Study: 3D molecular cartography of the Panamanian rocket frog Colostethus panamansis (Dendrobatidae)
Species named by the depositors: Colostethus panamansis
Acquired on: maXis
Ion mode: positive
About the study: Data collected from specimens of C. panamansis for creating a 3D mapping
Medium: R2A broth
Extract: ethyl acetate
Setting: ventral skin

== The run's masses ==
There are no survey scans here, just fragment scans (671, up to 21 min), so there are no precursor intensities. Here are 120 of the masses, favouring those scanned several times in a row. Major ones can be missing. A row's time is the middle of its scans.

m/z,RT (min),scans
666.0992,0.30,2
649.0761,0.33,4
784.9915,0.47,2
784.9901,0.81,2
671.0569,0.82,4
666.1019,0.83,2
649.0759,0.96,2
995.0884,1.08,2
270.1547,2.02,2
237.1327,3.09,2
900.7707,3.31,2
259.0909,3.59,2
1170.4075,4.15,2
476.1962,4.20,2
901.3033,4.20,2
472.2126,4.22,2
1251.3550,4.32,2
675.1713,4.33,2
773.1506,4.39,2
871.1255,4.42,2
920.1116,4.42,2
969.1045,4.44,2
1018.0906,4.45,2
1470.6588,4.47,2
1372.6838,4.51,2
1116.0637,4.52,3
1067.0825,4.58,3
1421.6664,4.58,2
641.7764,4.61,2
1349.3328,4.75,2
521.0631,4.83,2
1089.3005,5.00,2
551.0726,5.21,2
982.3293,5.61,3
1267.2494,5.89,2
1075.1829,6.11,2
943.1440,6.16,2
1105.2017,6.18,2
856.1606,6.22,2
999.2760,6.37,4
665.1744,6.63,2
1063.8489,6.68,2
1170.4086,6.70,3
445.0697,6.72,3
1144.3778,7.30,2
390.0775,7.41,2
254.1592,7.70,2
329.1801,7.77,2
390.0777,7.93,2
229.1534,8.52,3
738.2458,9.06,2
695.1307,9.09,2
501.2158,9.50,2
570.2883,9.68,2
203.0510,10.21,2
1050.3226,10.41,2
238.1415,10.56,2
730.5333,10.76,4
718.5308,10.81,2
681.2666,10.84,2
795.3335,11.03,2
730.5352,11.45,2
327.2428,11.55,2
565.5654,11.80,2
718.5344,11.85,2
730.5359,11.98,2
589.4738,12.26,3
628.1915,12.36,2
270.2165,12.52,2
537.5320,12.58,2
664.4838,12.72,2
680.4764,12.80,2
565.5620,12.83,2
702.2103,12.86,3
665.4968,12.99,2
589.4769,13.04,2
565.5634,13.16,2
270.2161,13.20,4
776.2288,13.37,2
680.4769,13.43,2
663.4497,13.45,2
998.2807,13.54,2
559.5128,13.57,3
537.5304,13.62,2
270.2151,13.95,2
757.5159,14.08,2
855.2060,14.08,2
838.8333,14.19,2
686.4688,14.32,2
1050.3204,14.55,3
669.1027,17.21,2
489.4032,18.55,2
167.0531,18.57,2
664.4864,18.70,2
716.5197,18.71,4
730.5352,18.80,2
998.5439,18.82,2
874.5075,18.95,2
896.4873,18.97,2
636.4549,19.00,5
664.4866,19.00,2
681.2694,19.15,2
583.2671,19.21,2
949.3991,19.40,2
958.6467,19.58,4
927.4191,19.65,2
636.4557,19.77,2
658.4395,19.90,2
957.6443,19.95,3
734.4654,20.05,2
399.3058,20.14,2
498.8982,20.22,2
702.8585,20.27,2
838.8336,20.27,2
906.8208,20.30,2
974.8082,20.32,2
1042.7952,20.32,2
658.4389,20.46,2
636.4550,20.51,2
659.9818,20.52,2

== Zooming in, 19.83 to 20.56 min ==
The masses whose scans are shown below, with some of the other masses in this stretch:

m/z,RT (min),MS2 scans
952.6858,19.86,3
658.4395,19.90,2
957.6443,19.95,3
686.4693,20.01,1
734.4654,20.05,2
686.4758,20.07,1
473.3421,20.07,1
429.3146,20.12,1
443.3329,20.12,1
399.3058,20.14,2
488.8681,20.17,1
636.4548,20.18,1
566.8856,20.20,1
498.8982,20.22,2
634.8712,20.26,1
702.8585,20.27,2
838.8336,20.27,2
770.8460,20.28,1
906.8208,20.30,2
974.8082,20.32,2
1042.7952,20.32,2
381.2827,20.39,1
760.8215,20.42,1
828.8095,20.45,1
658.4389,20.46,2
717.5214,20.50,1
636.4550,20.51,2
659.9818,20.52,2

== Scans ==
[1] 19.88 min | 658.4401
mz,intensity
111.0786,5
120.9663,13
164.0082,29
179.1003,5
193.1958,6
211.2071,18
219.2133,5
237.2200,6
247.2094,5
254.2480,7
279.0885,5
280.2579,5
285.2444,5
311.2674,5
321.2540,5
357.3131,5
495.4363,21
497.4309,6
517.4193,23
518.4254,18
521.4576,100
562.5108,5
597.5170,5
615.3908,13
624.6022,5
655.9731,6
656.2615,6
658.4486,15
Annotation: Best ion formula, uncertain: C33H66NNaO8P+. This ion alone may not settle the call. Estimated probability 0.54.
Peaks:
m/z 164.0082 C2H8NNaO4P+
m/z 193.1958 C14H25+
m/z 211.2071 C14H27O+
m/z 219.2133 C16H27+
m/z 254.2480 C16H32NO+
m/z 280.2579 C16H35NNaO+
m/z 285.2444 C17H33O3+
m/z 517.4193 C31H58NaO4+
m/z 518.4254 C32H56NO4+
m/z 521.4576 C31H62NaO4+
m/z 658.4486 C33H66NNaO8P+ (precursor)

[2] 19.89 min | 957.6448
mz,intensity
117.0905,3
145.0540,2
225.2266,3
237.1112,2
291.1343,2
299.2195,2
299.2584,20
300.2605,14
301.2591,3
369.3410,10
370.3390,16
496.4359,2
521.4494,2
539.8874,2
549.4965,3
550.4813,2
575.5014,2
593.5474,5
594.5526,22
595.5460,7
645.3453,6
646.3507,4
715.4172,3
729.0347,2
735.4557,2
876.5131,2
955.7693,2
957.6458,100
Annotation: Probably PI 43:4, C52H93O13P, as [M+H]+. Estimated probability 0.74.
Peaks:
m/z 117.0905 C6H13O2+
m/z 237.1112 C13H17O4+
m/z 291.1343 C13H24O5P+
m/z 299.2195 C17H31O4+
m/z 299.2584 C18H35O3+
m/z 549.4965 C32H70O4P+
m/z 595.5460 C41H71O2+
m/z 715.4172 C37H64O11P+
m/z 957.6458 C52H94O13P+ (precursor)

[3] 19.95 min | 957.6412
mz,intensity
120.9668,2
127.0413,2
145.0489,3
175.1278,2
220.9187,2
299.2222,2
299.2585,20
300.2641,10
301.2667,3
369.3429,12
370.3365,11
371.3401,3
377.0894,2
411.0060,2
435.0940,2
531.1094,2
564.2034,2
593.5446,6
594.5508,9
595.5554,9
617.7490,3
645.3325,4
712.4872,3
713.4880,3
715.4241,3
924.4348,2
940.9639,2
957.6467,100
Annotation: Tentatively the lipid PI 43:4 (C52H93O13P, [M+H]+). A better scan would help confirm this. Estimated probability 0.69.
Peaks:
m/z 120.9668 C2H2O4P+
m/z 145.0489 C6H9O4+
m/z 299.2222 C17H31O4+
m/z 299.2585 C18H35O3+
m/z 645.3325 C32H54O11P+
m/z 957.6467 C52H94O13P+ (precursor)

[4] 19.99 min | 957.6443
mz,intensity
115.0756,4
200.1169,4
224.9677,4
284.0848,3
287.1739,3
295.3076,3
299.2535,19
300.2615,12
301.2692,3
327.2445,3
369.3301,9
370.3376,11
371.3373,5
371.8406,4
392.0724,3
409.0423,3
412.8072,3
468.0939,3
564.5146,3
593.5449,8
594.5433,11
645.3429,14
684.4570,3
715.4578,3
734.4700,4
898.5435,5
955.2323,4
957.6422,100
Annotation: Best ion formula, uncertain: C52H94O13P+. A better scan would help confirm this. Estimated probability 0.72.
Peaks:
m/z 115.0756 C6H11O2+
m/z 287.1739 C15H28O3P+
m/z 957.6422 C52H94O13P+ (precursor)

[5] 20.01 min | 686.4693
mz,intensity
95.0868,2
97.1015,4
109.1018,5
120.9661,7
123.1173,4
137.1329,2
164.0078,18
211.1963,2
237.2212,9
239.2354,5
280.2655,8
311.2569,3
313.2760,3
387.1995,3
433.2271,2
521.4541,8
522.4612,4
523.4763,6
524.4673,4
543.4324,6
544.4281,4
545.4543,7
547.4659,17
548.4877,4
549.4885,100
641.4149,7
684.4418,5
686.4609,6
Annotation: Tentatively the lipid PE 30:0 (C35H70NO8P, [M+Na]+). Estimated probability 0.67.
Peaks:
m/z 97.1015 C7H13+
m/z 109.1018 C8H13+
m/z 123.1173 C9H15+
m/z 164.0078 C2H8NNaO4P+
m/z 239.2354 C16H31O+
m/z 280.2655 C18H34NO+
m/z 523.4763 C33H63O4+
m/z 545.4543 C33H62NaO4+
m/z 549.4885 C33H66NaO4+
m/z 641.4149 C33H63NaO8P+ (loss of C2H7N)

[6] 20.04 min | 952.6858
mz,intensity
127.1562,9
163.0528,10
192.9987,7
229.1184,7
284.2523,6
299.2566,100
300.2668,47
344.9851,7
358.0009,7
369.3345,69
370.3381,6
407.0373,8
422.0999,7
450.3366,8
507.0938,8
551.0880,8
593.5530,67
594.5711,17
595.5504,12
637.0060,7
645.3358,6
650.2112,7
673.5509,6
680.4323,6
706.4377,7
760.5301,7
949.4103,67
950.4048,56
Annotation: Best ion formula, uncertain: C50H99NO13P+. Estimated probability 0.70.
Peaks:
m/z 192.9987 C5H5O8+
m/z 229.1184 C8H22O5P+
m/z 299.2566 C18H35O3+
m/z 300.2668 C21H34N+
m/z 369.3345 C23H45O3+
m/z 593.5530 C38H73O4+
m/z 673.5509 C39H78O6P+
m/z 680.4323 C30H67NO13P+
m/z 760.5301 C37H79NO12P+

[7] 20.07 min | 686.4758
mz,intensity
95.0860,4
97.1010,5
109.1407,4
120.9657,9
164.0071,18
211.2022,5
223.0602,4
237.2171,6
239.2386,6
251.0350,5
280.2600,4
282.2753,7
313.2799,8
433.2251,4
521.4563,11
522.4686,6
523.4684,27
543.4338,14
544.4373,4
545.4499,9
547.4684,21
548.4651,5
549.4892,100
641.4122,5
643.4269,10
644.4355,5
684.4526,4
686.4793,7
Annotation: Tentatively the lipid PE 30:0 (C35H70NO8P, [M+Na]+). Estimated probability 0.65.
Peaks:
m/z 95.0860 C7H11+
m/z 97.1010 C7H13+
m/z 164.0071 C2H8NNaO4P+
m/z 237.2171 C14H30NaO+
m/z 239.2386 C16H31O+
m/z 547.4684 C33H64NaO4+
m/z 549.4892 C33H66NaO4+
m/z 641.4122 C33H63NaO8P+ (loss of C2H7N)
m/z 643.4269 C33H65NaO8P+ (loss of C2H5N)
m/z 686.4793 C35H70NNaO8P+ (precursor)

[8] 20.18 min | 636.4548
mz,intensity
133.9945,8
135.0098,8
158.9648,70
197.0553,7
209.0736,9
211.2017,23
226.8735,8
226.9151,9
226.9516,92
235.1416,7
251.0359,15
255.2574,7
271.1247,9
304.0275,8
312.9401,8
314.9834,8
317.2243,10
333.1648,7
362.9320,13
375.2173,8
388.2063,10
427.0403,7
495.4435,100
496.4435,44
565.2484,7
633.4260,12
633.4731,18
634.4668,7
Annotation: Best ion formula, uncertain: C33H67NO8P+. Much of the strong signal is not assigned to this ion.

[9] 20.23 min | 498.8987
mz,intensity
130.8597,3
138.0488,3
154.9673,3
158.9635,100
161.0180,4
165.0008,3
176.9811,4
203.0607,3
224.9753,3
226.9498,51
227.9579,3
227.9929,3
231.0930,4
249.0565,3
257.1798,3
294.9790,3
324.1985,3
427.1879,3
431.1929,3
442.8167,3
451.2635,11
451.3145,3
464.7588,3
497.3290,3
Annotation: Likely salt cluster ion. A better scan would help confirm this. Estimated probability 0.72.

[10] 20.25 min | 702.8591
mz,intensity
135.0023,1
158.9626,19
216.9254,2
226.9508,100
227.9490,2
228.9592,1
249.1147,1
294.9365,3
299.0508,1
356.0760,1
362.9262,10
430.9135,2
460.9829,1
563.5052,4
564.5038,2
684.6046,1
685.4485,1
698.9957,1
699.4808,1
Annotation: Likely salt cluster ion. A better scan would help confirm this. Estimated probability 0.78.

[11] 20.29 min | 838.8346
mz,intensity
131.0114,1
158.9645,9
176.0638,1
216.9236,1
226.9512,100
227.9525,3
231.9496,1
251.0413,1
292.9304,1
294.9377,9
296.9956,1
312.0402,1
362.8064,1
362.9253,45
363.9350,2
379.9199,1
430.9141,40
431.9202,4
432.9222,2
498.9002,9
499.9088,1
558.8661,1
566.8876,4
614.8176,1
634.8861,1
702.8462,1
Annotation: Likely salt cluster ion. Estimated probability 0.76.

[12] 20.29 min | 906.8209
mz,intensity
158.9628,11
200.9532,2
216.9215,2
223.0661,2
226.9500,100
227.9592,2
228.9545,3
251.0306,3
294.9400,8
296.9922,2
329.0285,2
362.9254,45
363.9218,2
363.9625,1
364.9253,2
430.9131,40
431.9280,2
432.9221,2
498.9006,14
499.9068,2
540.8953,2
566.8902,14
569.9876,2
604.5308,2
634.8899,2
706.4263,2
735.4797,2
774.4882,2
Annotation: Likely salt cluster ion. Estimated probability 0.90.

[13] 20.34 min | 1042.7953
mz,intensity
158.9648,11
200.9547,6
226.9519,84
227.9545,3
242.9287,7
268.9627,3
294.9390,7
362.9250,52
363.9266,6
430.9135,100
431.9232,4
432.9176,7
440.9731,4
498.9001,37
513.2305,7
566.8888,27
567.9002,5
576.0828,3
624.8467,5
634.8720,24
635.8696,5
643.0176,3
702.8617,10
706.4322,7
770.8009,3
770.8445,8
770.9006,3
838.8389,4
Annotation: Likely salt cluster ion. Estimated probability 0.95.

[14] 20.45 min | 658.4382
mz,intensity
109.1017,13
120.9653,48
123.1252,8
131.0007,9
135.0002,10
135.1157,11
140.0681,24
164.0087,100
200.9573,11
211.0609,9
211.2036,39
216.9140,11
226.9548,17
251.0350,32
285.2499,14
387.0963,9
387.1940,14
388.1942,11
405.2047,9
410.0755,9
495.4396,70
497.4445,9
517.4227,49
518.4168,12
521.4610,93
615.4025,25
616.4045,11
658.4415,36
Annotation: Best ion formula, uncertain: C33H66NNaO8P+. Estimated probability 0.65.
Peaks:
m/z 109.1017 C8H13+
m/z 140.0681 C5H11NNaO2+
m/z 164.0087 C2H8NNaO4P+
m/z 211.0609 C10H11O5+
m/z 211.2036 C14H27O+
m/z 387.1940 C17H33NaO6P+
m/z 517.4227 C31H58NaO4+
m/z 615.4025 C31H61NaO8P+ (loss of C2H5N)
m/z 658.4415 C33H66NNaO8P+ (precursor)

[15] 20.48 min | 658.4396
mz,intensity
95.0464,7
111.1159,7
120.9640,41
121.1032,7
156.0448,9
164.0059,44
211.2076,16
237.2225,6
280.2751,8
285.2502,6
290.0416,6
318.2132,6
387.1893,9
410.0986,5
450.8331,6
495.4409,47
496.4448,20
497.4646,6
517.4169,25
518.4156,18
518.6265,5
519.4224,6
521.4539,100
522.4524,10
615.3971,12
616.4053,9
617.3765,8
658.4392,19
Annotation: Probably PE 28:0, C33H66NO8P, as [M+Na]+. Estimated probability 0.76.
Peaks:
m/z 95.0464 C4H8NaO+
m/z 111.1159 C8H15+
m/z 156.0448 C10H6NO+
m/z 211.2076 C14H27O+
m/z 237.2225 C16H29O+
m/z 318.2132 C14H34NNaO3P+
m/z 387.1893 C17H33NaO6P+
m/z 521.4539 C31H62NaO4+
m/z 615.3971 C31H61NaO8P+ (loss of C2H5N)
m/z 658.4392 C33H66NNaO8P+ (precursor)

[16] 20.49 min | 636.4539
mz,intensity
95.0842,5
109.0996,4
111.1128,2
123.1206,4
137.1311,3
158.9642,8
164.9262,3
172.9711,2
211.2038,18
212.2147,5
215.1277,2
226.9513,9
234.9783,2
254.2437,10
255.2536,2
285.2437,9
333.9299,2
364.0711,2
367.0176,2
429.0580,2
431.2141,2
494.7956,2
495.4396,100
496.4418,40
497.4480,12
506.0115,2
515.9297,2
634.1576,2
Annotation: Elutes with scan 15, and the two masses fit one molecule, C33H66NO8P, as [M+Na]+ there and [M+H]+ here. The ion is then C33H67NO8P+.
Peaks:
m/z 95.0842 C7H11+
m/z 109.0996 C8H13+
m/z 211.2038 C14H27O+
m/z 285.2437 C17H33O3+
m/z 495.4396 C31H59O4+

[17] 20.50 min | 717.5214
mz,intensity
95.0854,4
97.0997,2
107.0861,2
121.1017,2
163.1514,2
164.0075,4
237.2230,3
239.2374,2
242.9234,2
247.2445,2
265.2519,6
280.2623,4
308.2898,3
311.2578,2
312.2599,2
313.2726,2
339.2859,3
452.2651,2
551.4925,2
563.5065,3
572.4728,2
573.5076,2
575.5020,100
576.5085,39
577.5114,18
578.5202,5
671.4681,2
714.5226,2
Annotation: Best ion formula, uncertain: C39H75NO8P+. The selected precursor is its M+1 isotope peak. Estimated probability 0.61.

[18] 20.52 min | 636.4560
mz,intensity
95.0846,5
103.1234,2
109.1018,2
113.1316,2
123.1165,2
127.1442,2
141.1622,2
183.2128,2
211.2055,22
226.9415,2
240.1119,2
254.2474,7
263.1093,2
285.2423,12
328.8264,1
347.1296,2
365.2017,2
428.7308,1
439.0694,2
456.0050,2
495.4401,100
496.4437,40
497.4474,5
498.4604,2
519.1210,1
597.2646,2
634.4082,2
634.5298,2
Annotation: Elutes with scan 15, and the two masses fit one molecule, C33H66NO8P, as [M+Na]+ there and [M+H]+ here. So this ion is probably C33H67NO8P+.
Peaks:
m/z 95.0846 C7H11+
m/z 211.2055 C14H27O+
m/z 254.2474 C16H32NO+
m/z 285.2423 C17H33O3+
m/z 495.4401 C31H59O4+

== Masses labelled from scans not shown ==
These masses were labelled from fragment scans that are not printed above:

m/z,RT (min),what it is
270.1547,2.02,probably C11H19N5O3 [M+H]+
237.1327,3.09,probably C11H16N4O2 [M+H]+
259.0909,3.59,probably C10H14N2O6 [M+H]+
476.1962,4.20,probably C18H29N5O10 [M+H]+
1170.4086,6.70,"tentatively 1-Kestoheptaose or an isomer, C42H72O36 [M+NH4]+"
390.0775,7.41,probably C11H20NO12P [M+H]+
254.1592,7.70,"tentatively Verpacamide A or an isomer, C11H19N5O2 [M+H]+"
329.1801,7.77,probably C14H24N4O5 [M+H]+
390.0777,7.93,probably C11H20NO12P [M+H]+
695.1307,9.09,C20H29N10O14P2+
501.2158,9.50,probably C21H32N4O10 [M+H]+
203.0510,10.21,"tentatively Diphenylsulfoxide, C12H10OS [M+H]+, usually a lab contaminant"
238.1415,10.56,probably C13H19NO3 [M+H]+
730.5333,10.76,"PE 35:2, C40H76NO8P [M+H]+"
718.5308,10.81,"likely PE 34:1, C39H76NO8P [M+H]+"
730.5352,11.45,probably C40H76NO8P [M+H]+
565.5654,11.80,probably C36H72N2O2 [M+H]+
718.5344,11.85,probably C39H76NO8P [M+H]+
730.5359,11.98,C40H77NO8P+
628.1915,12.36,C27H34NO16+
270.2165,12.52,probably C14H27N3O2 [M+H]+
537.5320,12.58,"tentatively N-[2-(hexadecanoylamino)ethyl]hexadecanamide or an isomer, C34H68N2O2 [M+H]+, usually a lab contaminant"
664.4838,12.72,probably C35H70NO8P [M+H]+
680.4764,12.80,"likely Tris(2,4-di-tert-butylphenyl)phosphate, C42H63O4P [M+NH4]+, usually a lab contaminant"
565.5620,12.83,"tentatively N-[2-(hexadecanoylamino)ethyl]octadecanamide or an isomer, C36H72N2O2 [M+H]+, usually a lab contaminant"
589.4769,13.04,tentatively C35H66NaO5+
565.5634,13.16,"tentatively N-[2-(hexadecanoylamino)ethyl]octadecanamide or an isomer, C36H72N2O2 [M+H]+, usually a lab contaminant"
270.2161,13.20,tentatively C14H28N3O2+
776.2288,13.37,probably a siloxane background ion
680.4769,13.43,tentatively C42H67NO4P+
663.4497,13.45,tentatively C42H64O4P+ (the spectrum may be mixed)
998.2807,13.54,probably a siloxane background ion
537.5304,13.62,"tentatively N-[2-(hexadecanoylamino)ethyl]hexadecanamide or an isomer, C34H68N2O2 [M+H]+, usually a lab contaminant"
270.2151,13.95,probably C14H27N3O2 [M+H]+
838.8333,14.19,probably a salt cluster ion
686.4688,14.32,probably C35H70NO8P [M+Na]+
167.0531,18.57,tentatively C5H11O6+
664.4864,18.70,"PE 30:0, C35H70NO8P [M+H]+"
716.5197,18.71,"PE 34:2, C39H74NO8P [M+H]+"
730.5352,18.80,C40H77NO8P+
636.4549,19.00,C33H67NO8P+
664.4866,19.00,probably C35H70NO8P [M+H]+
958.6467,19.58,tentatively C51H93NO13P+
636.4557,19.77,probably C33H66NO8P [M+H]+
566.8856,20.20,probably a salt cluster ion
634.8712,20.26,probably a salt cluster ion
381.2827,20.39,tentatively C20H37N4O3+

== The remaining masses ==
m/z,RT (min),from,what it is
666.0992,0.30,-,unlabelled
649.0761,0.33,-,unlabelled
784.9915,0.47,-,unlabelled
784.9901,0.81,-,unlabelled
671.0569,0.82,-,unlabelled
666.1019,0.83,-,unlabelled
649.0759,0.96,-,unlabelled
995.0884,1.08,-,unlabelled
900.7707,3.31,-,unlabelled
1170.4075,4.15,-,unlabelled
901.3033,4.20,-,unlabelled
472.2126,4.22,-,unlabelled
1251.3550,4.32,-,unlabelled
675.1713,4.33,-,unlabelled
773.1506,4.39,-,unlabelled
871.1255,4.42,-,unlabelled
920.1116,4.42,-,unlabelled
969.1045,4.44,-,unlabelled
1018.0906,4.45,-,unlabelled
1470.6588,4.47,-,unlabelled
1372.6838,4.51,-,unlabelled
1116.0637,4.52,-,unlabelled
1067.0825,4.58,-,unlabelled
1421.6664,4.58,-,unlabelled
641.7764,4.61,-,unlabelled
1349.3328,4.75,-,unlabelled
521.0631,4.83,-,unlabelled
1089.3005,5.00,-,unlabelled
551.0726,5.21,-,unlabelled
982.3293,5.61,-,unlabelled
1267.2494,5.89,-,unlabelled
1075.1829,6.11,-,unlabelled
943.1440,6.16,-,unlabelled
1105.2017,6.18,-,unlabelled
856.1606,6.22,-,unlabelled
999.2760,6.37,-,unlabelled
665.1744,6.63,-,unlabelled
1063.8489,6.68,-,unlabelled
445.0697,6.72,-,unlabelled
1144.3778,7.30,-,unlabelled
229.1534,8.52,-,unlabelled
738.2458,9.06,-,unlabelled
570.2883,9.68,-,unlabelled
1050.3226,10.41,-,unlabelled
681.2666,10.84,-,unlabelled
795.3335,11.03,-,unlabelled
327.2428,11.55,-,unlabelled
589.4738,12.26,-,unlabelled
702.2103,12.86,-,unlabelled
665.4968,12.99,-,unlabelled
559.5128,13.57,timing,"probably [M+Na]+ of the molecule that gives 537.5304 (tentatively N-[2-(hexadecanoylamino)ethyl]hexadecanamide or an isomer), usually a lab contaminant"
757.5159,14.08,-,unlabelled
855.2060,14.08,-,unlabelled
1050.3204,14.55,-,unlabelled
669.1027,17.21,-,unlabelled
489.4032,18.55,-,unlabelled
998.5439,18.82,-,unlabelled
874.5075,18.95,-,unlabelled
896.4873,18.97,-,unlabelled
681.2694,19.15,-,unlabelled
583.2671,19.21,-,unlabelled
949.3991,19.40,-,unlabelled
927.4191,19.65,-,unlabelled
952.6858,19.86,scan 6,tentatively C50H99NO13P+
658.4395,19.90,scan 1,tentatively C33H66NNaO8P+
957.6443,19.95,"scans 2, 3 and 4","likely PI 43:4, C52H93O13P [M+H]+"
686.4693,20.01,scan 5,"tentatively PE 30:0, C35H70NO8P [M+Na]+"
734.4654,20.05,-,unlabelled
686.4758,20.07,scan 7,"tentatively PE 30:0, C35H70NO8P [M+Na]+"
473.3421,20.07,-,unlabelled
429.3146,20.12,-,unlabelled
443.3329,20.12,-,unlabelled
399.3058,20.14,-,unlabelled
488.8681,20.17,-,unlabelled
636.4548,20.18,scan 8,tentatively C33H67NO8P+ (the spectrum may be mixed)
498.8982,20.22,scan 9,probably a salt cluster ion
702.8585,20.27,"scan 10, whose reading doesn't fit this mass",unlabelled
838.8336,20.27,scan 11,probably a salt cluster ion
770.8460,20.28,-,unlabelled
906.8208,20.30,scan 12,probably a salt cluster ion
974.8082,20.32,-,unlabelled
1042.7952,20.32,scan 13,probably a salt cluster ion
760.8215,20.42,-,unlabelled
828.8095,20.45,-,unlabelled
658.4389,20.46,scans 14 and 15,"likely PE 28:0, C33H66NO8P [M+Na]+"
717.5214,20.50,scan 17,perhaps an isotope peak of C39H75NO8P+
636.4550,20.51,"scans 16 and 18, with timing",probably [M+H]+ of the molecule that gives 658.4389 (likely PE 28:0)
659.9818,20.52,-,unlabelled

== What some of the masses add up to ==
- At 13.62 min, 2 masses probably come from one molecule, tentatively N-[2-(hexadecanoylamino)ethyl]hexadecanamide or an isomer (C34H68N2O2), usually a lab contaminant: 537.5304 [M+H]+ and 559.5128 [M+Na]+.
- At 20.46 min, 2 masses probably come from one molecule, likely PE 28:0 (C33H66NO8P): 658.4389 [M+Na]+ and 636.4550 [M+H]+.